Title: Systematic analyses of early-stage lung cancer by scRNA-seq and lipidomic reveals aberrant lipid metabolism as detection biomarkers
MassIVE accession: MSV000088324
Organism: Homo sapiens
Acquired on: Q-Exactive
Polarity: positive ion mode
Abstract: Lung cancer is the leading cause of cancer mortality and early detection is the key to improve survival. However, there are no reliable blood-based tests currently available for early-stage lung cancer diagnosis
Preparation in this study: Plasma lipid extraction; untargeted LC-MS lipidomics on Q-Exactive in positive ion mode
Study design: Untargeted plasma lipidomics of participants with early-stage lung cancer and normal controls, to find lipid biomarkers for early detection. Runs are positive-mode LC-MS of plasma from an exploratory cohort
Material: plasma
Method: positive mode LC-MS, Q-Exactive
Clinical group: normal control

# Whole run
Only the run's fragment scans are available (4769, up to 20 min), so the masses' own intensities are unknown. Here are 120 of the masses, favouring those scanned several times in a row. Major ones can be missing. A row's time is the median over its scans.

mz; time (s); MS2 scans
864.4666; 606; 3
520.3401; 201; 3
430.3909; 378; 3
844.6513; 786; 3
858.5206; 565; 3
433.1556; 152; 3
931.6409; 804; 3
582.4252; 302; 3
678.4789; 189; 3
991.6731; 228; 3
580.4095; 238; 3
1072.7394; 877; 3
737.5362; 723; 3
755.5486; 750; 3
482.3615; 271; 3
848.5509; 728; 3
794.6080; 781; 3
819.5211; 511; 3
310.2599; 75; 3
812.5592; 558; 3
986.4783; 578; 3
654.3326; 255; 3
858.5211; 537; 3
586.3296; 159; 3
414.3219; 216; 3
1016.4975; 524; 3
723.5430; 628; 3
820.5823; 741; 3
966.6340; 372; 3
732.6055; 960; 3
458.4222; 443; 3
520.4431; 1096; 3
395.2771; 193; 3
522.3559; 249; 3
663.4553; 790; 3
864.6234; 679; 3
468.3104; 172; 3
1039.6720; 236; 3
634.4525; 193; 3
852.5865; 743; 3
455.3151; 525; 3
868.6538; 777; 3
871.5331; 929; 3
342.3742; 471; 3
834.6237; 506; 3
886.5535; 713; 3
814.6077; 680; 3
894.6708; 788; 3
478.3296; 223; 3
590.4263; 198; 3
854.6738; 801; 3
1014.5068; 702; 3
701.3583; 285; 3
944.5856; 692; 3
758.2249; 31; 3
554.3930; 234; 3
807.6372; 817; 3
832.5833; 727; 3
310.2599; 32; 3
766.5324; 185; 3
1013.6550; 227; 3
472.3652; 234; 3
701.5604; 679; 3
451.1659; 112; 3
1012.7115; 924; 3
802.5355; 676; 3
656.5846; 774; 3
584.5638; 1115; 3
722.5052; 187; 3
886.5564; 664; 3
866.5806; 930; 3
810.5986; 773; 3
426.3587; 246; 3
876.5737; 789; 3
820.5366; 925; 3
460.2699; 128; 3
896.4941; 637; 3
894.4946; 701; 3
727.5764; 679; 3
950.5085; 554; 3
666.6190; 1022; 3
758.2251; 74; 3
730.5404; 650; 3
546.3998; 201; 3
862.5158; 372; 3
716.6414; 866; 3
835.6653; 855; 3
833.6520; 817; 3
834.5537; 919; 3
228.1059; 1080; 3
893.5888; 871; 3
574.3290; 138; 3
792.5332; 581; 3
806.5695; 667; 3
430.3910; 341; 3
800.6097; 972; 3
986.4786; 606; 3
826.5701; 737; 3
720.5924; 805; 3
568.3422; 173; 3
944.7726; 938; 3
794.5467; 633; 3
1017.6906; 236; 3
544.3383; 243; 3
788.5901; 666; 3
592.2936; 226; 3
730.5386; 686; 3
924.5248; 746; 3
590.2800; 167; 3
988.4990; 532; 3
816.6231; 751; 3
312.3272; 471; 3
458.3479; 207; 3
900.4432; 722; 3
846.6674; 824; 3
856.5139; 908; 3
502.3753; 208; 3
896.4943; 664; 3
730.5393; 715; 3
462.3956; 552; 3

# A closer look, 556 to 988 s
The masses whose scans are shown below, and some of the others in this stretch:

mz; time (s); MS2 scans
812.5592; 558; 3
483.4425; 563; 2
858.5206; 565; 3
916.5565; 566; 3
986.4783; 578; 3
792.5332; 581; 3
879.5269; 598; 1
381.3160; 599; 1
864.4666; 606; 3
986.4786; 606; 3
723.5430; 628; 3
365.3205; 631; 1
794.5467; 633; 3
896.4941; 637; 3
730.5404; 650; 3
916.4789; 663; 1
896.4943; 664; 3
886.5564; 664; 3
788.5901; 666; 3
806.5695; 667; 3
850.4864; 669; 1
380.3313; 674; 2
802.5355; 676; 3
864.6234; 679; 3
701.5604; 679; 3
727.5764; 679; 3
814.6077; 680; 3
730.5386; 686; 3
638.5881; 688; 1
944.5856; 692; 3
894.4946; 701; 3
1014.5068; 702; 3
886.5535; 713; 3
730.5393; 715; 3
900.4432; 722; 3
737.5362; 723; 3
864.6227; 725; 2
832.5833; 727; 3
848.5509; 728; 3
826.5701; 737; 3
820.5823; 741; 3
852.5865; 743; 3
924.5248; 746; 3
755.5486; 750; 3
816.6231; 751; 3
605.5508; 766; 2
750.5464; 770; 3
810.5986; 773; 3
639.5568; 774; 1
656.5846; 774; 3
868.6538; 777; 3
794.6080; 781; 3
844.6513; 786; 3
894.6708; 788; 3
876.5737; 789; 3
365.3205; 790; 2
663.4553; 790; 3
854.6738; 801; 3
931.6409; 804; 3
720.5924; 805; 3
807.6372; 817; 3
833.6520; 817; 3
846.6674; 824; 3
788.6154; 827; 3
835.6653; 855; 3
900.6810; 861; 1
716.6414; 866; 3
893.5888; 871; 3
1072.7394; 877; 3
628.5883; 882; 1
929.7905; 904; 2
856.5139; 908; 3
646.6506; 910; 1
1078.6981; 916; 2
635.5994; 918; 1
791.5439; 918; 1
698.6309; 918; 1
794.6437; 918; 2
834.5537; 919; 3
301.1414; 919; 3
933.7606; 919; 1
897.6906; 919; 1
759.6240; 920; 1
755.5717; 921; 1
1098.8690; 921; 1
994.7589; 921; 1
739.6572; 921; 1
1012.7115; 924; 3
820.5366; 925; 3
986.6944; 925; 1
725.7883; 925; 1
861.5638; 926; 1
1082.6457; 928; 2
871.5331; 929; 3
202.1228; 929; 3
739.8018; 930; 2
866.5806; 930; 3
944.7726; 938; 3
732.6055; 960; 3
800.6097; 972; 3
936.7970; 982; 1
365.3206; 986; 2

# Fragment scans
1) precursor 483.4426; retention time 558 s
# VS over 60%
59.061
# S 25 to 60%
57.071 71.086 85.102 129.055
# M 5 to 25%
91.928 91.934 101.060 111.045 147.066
Ion C30H59O4+, likely [M+H]+ of C30H58O4; structure open. Class: Fatty Acyls. This scan alone may not settle the call.
Ranked candidates for C30H58O4 [M+H]+: 21% bis(10-methylundecyl) hexanedioate, CC(C)CCCCCCCCCOC(=O)CCCCC(=O)OCCCCCCCCCC(C)C; 8% didodecyl hexanedioate, CCCCCCCCCCCCOC(=O)CCCCC(=O)OCCCCCCCCCCCC; 4% bis(2-ethyldecyl) hexanedioate, CCCCCCCCC(CC)COC(=O)CCCCC(=O)OCC(CC)CCCCCCCC; 4% bis(2-butyloctyl) hexanedioate, CCCCCCC(CCCC)COC(=O)CCCCC(=O)OCC(CCCC)CCCCCC; 63% other
Peak formulas, by exact mass: 57.071: C4H9+; 71.086: C5H11+; 85.102: C6H13+; 101.060: C5H9O2+; 111.045: C6H7O2+; 129.055: C6H9O3+; 147.066: C6H11O4+

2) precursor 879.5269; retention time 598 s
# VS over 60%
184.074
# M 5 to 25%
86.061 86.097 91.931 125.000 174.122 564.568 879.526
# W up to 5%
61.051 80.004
By mass alone: 86.097 C5H12N+, 86.061 C4H8NO+.

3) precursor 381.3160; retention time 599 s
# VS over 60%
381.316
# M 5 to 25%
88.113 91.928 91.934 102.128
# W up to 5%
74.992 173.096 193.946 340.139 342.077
By mass alone: 102.128 C6H16N+, 88.113 C5H14N+.

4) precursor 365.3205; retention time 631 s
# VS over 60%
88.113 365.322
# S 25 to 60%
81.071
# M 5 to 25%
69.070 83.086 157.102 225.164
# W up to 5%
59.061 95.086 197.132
By mass alone: 88.113 C5H14N+, 83.086 C6H11+, 81.071 C6H9+, 69.070 C5H9+.

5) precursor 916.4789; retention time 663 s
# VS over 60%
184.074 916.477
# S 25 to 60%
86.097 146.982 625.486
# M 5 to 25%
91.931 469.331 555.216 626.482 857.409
Losses from the precursor: C3H9N to 857.409. By mass alone: 86.097 C5H12N+.

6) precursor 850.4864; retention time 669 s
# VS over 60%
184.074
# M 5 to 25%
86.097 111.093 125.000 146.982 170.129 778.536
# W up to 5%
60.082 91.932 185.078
By mass alone: 111.093 C6H11N2+, 86.097 C5H12N+.

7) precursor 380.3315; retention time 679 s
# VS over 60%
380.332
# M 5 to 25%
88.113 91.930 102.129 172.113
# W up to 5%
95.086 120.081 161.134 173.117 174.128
Formula candidates: C27H42N+ 0.66. Assuming C27H42N+: peaks explained: 174.128 C12H16N+, 172.113 C12H14N+, 161.134 C12H17+, 120.081 C8H10N+, 102.129 C6H16N+, 95.086 C7H11+, 88.113 C5H14N+.

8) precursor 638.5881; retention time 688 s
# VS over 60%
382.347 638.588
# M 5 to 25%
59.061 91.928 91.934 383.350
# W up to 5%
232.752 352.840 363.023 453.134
By mass alone: 59.061 C2H7N2+.

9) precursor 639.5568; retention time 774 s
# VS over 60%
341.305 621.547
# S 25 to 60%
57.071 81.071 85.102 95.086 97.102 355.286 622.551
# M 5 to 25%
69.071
The ion is C39H75O6+. Class: Glycerolipids.
Peak formulas, by exact mass: 57.071: C4H9+; 69.071: C5H9+; 81.071: C6H9+; 85.102: C6H13+; 95.086: C7H11+; 97.102: C7H13+; 341.305: C21H41O3+; 355.286: C21H39O4+; 621.547: C39H73O5+ (loss of H2O)

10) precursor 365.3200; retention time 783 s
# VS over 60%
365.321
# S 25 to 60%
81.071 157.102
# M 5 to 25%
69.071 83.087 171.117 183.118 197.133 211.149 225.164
The ion is C27H41+. Class: Steroids and steroid derivatives.
Peak formulas, by exact mass: 69.071: C5H9+; 81.071: C6H9+; 83.087: C6H11+; 157.102: C12H13+; 171.117: C13H15+ (loss of C14H26); 183.118: C14H15+ (loss of C13H26); 197.133: C15H17+ (loss of C12H24); 211.149: C16H19+ (loss of C11H22); 225.164: C17H21+ (loss of C10H20); 365.321: C27H41+ precursor

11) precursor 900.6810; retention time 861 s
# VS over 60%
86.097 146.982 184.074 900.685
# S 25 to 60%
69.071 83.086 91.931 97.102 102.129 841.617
The ion is C52H96NNaO7P+. Class: Glycerophospholipids. Another ion of the same compound would help confirm this.
Peak formulas, by exact mass: 69.071: C5H9+; 83.086: C6H11+; 86.097: C5H12N+; 97.102: C7H13+; 102.129: C6H16N+; 146.982: C2H5NaO4P+; 841.617: C49H87NaO7P+ (loss of C3H9N); 900.685: C52H96NNaO7P+ precursor

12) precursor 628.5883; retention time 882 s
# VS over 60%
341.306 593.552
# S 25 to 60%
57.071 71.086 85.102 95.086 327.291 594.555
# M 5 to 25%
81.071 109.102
The ion is C38H78NO5+.
Peak formulas, by exact mass: 57.071: C4H9+; 71.086: C5H11+; 81.071: C6H9+; 85.102: C6H13+; 95.086: C7H11+; 109.102: C8H13+; 327.291: C20H39O3+; 341.306: C21H41O3+; 593.552: C38H73O4+ (loss of H2O + NH3)

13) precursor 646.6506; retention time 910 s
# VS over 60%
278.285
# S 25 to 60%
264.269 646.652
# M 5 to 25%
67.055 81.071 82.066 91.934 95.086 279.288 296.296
Ion C43H84NO2+, likely [M+H-H2O]+ of C43H85NO3; structure open. Class: Sphingolipids.
Peak formulas, by exact mass: 67.055: C5H7+; 81.071: C6H9+; 82.066: C5H8N+; 95.086: C7H11+; 264.269: C18H34N+; 278.285: C19H36N+; 296.296: C19H38NO+; 646.652: C43H84NO2+ precursor

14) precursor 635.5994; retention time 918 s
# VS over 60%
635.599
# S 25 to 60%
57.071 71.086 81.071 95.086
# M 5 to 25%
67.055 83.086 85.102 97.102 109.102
Ion formula probably C41H79O4+.
Peak formulas, by exact mass: 57.071: C4H9+; 67.055: C5H7+; 71.086: C5H11+; 81.071: C6H9+; 83.086: C6H11+; 85.102: C6H13+; 95.086: C7H11+; 97.102: C7H13+; 109.102: C8H13+; 635.599: C41H79O4+ precursor

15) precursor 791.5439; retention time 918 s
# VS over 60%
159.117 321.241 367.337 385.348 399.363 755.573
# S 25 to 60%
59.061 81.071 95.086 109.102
Losses from the precursor: HCl to 755.573. By mass alone: 109.102 C8H13+, 95.086 C7H11+, 81.071 C6H9+, 59.061 C2H7N2+.

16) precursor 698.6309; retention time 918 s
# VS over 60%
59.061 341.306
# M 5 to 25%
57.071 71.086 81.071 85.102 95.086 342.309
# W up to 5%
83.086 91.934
Ion formula probably C42H84NO6+.
Peak formulas, by exact mass: 57.071: C4H9+; 71.086: C5H11+; 81.071: C6H9+; 83.086: C6H11+; 85.102: C6H13+; 95.086: C7H11+; 341.306: C21H41O3+

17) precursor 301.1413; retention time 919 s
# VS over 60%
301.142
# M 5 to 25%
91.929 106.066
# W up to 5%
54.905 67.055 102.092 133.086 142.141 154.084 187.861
Ion formula probably C16H22NaO4+. This scan alone may not settle the call.

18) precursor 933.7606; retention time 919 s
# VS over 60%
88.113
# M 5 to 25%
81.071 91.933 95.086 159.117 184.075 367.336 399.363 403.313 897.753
Ion formula probably C59H101N2O6+. Another ion of the same compound would help confirm this.
Peak formulas, by exact mass: 81.071: C6H9+; 88.113: C5H14N+; 95.086: C7H11+; 159.117: C12H15+; 403.313: C28H39N2+; 897.753: C59H97N2O4+ (loss of 2 H2O)

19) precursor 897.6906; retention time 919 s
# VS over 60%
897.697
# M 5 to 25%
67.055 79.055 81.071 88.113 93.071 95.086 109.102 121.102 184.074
By mass alone: 121.102 C9H13+, 109.102 C8H13+, 95.086 C7H11+, 93.071 C7H9+, 88.113 C5H14N+, 81.071 C6H9+, 79.055 C6H7+, 67.055 C5H7+.

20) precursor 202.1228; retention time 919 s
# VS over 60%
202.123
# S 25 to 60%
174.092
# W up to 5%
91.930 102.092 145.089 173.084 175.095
[M+H]+ of C13H15NO; best candidate, uncertain: 6-ethoxy-2,4-dimethylquinoline, CCOc1ccc2nc(C)cc(C)c2c1.
Ranked candidates for C13H15NO [M+H]+: 66% 6-ethoxy-2,4-dimethylquinoline, CCOc1ccc2nc(C)cc(C)c2c1; 34% other
Peak formulas, by exact mass: 174.092: C11H12NO+ (loss of C2H4); 202.123: C13H16NO+ precursor

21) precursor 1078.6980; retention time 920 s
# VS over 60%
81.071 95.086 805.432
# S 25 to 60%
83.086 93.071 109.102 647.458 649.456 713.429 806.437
By mass alone: 109.102 C8H13+, 95.086 C7H11+, 93.071 C7H9+, 83.086 C6H11+, 81.071 C6H9+.

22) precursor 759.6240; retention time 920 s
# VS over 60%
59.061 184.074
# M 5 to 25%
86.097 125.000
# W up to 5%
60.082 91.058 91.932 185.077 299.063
By mass alone: 86.097 C5H12N+, 59.061 C2H7N2+.

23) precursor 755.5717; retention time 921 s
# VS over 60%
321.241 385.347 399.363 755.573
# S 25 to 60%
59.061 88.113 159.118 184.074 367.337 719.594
Losses from the precursor: HCl to 719.594. By mass alone: 88.113 C5H14N+, 59.061 C2H7N2+. Formula candidates: C42H80N2O7P+ 0.12.

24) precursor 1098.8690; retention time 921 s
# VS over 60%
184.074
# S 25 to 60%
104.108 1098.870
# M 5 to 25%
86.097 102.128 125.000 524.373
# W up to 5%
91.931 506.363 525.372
By mass alone: 104.108 C5H14NO+, 102.128 C6H16N+, 86.097 C5H12N+. Possible markers: 104.108 (choline).

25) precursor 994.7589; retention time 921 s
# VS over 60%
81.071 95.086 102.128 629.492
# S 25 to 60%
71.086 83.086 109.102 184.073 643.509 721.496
By mass alone: 109.102 C8H13+, 102.128 C6H16N+, 95.086 C7H11+, 83.086 C6H11+, 81.071 C6H9+, 71.086 C5H11+.

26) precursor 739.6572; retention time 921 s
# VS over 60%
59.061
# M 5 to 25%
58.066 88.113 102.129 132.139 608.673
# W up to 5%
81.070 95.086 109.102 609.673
By mass alone: 132.139 C7H18NO+, 102.129 C6H16N+, 88.113 C5H14N+, 59.061 C2H7N2+, 58.066 C3H8N+. Formula candidates: C44H87N2O6+ 0.33.

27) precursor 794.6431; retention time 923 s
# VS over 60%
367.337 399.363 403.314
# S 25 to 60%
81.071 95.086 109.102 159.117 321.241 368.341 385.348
By mass alone: 109.102 C8H13+, 95.086 C7H11+, 81.071 C6H9+.

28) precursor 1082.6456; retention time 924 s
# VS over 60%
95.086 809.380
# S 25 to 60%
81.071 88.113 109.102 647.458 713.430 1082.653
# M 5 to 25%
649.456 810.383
By mass alone: 109.102 C8H13+, 95.086 C7H11+, 88.113 C5H14N+, 81.071 C6H9+.

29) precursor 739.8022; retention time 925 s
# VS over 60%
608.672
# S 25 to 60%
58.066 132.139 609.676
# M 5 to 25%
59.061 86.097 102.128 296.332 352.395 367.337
By mass alone: 132.139 C7H18NO+, 102.128 C6H16N+, 86.097 C5H12N+, 59.061 C2H7N2+, 58.066 C3H8N+.

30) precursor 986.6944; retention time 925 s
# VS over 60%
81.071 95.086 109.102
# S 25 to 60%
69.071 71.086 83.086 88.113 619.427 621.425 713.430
By mass alone: 109.102 C8H13+, 95.086 C7H11+, 88.113 C5H14N+, 83.086 C6H11+, 81.071 C6H9+, 71.086 C5H11+, 69.071 C5H9+.

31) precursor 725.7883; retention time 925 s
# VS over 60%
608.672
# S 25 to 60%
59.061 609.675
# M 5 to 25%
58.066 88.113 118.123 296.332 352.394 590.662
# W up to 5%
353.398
By mass alone: 118.123 C6H16NO+, 88.113 C5H14N+, 59.061 C2H7N2+, 58.066 C3H8N+.

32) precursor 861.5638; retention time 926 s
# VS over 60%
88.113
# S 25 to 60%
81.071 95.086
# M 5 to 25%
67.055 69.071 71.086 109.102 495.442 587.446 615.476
By mass alone: 109.102 C8H13+, 95.086 C7H11+, 88.113 C5H14N+, 81.071 C6H9+, 71.086 C5H11+, 69.071 C5H9+, 67.055 C5H7+.

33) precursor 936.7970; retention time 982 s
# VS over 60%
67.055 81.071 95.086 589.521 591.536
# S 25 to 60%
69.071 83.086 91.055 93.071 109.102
Ion C60H106NO6+, likely [M+NH4]+ of C60H102O6; structure open.
Peak formulas, by exact mass: 67.055: C5H7+; 69.071: C5H9+; 81.071: C6H9+; 83.086: C6H11+; 91.055: C7H7+; 93.071: C7H9+; 95.086: C7H11+; 109.102: C8H13+; 589.521: C38H69O4+; 591.536: C38H71O4+

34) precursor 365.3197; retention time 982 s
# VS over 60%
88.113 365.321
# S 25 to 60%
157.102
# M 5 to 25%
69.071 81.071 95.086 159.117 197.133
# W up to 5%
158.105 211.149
By mass alone: 95.086 C7H11+, 88.113 C5H14N+, 81.071 C6H9+, 69.071 C5H9+. Formula candidates: C22H41N2O2+ 0.09.

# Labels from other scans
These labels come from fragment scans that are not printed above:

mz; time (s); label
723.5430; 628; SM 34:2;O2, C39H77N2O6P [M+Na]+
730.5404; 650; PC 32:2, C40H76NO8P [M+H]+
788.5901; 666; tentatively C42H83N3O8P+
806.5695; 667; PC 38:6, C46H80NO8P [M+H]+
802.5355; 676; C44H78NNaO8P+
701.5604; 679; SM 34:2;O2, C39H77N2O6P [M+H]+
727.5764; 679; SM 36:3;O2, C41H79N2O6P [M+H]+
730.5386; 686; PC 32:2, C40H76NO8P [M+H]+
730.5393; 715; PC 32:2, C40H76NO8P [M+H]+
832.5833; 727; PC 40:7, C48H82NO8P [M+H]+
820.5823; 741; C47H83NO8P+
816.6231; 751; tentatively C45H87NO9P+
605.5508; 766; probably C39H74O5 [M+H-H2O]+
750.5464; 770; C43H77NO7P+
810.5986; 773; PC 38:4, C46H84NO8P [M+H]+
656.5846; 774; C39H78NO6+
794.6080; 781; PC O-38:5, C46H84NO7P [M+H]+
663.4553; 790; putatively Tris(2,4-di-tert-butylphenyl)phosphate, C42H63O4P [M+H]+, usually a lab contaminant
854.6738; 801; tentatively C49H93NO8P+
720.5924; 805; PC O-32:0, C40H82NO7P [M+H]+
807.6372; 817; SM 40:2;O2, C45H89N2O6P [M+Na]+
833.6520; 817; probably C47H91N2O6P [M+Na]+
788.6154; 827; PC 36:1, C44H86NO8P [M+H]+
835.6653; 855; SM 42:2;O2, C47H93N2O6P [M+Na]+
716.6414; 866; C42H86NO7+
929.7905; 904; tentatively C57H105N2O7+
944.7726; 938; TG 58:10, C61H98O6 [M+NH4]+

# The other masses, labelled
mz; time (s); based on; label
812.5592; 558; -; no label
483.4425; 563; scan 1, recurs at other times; probably C30H58O4 [M+H]+ (perhaps background, or a peak's tail)
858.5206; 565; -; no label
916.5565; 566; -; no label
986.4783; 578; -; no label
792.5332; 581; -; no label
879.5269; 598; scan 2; no label
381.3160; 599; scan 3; no label
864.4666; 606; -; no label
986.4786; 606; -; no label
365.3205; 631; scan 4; no label
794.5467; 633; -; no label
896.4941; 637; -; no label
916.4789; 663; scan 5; no label
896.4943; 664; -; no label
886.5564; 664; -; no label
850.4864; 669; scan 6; no label
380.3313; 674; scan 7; no label
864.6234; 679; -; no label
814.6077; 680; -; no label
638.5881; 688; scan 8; no label
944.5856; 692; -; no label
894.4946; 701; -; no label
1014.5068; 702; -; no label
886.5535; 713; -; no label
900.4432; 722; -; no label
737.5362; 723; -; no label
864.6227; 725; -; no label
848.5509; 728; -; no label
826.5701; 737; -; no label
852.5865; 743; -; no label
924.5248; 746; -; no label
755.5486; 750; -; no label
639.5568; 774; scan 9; C39H75O6+
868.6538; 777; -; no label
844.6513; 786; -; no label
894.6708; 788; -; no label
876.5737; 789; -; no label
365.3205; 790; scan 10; C27H41+
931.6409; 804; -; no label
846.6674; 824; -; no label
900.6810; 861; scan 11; probably C52H96NNaO7P+
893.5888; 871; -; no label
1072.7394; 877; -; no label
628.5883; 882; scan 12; C38H78NO5+
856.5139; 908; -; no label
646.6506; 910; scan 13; probably C43H85NO3 [M+H-H2O]+
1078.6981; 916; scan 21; no label
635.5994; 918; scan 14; tentatively C41H79O4+
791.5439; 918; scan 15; no label
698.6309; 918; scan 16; tentatively C42H84NO6+
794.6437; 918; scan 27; no label
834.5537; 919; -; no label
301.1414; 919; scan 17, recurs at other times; tentatively C16H22NaO4+ (perhaps background, or a peak's tail)
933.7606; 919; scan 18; tentatively C59H101N2O6+
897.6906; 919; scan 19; no label
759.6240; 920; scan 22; no label
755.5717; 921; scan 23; no label
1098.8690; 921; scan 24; no label
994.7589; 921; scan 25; no label
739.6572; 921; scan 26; no label
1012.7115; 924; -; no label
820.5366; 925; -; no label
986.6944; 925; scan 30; no label
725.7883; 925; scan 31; no label
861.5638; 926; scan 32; no label
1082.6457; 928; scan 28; no label
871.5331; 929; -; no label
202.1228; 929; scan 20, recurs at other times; tentatively 6-ethoxy-2,4-dimethylquinoline, C13H15NO [M+H]+ (perhaps background, or a peak's tail)
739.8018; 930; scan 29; no label
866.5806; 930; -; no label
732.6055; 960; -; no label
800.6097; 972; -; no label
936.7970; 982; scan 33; probably C60H102O6 [M+NH4]+
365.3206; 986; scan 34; no label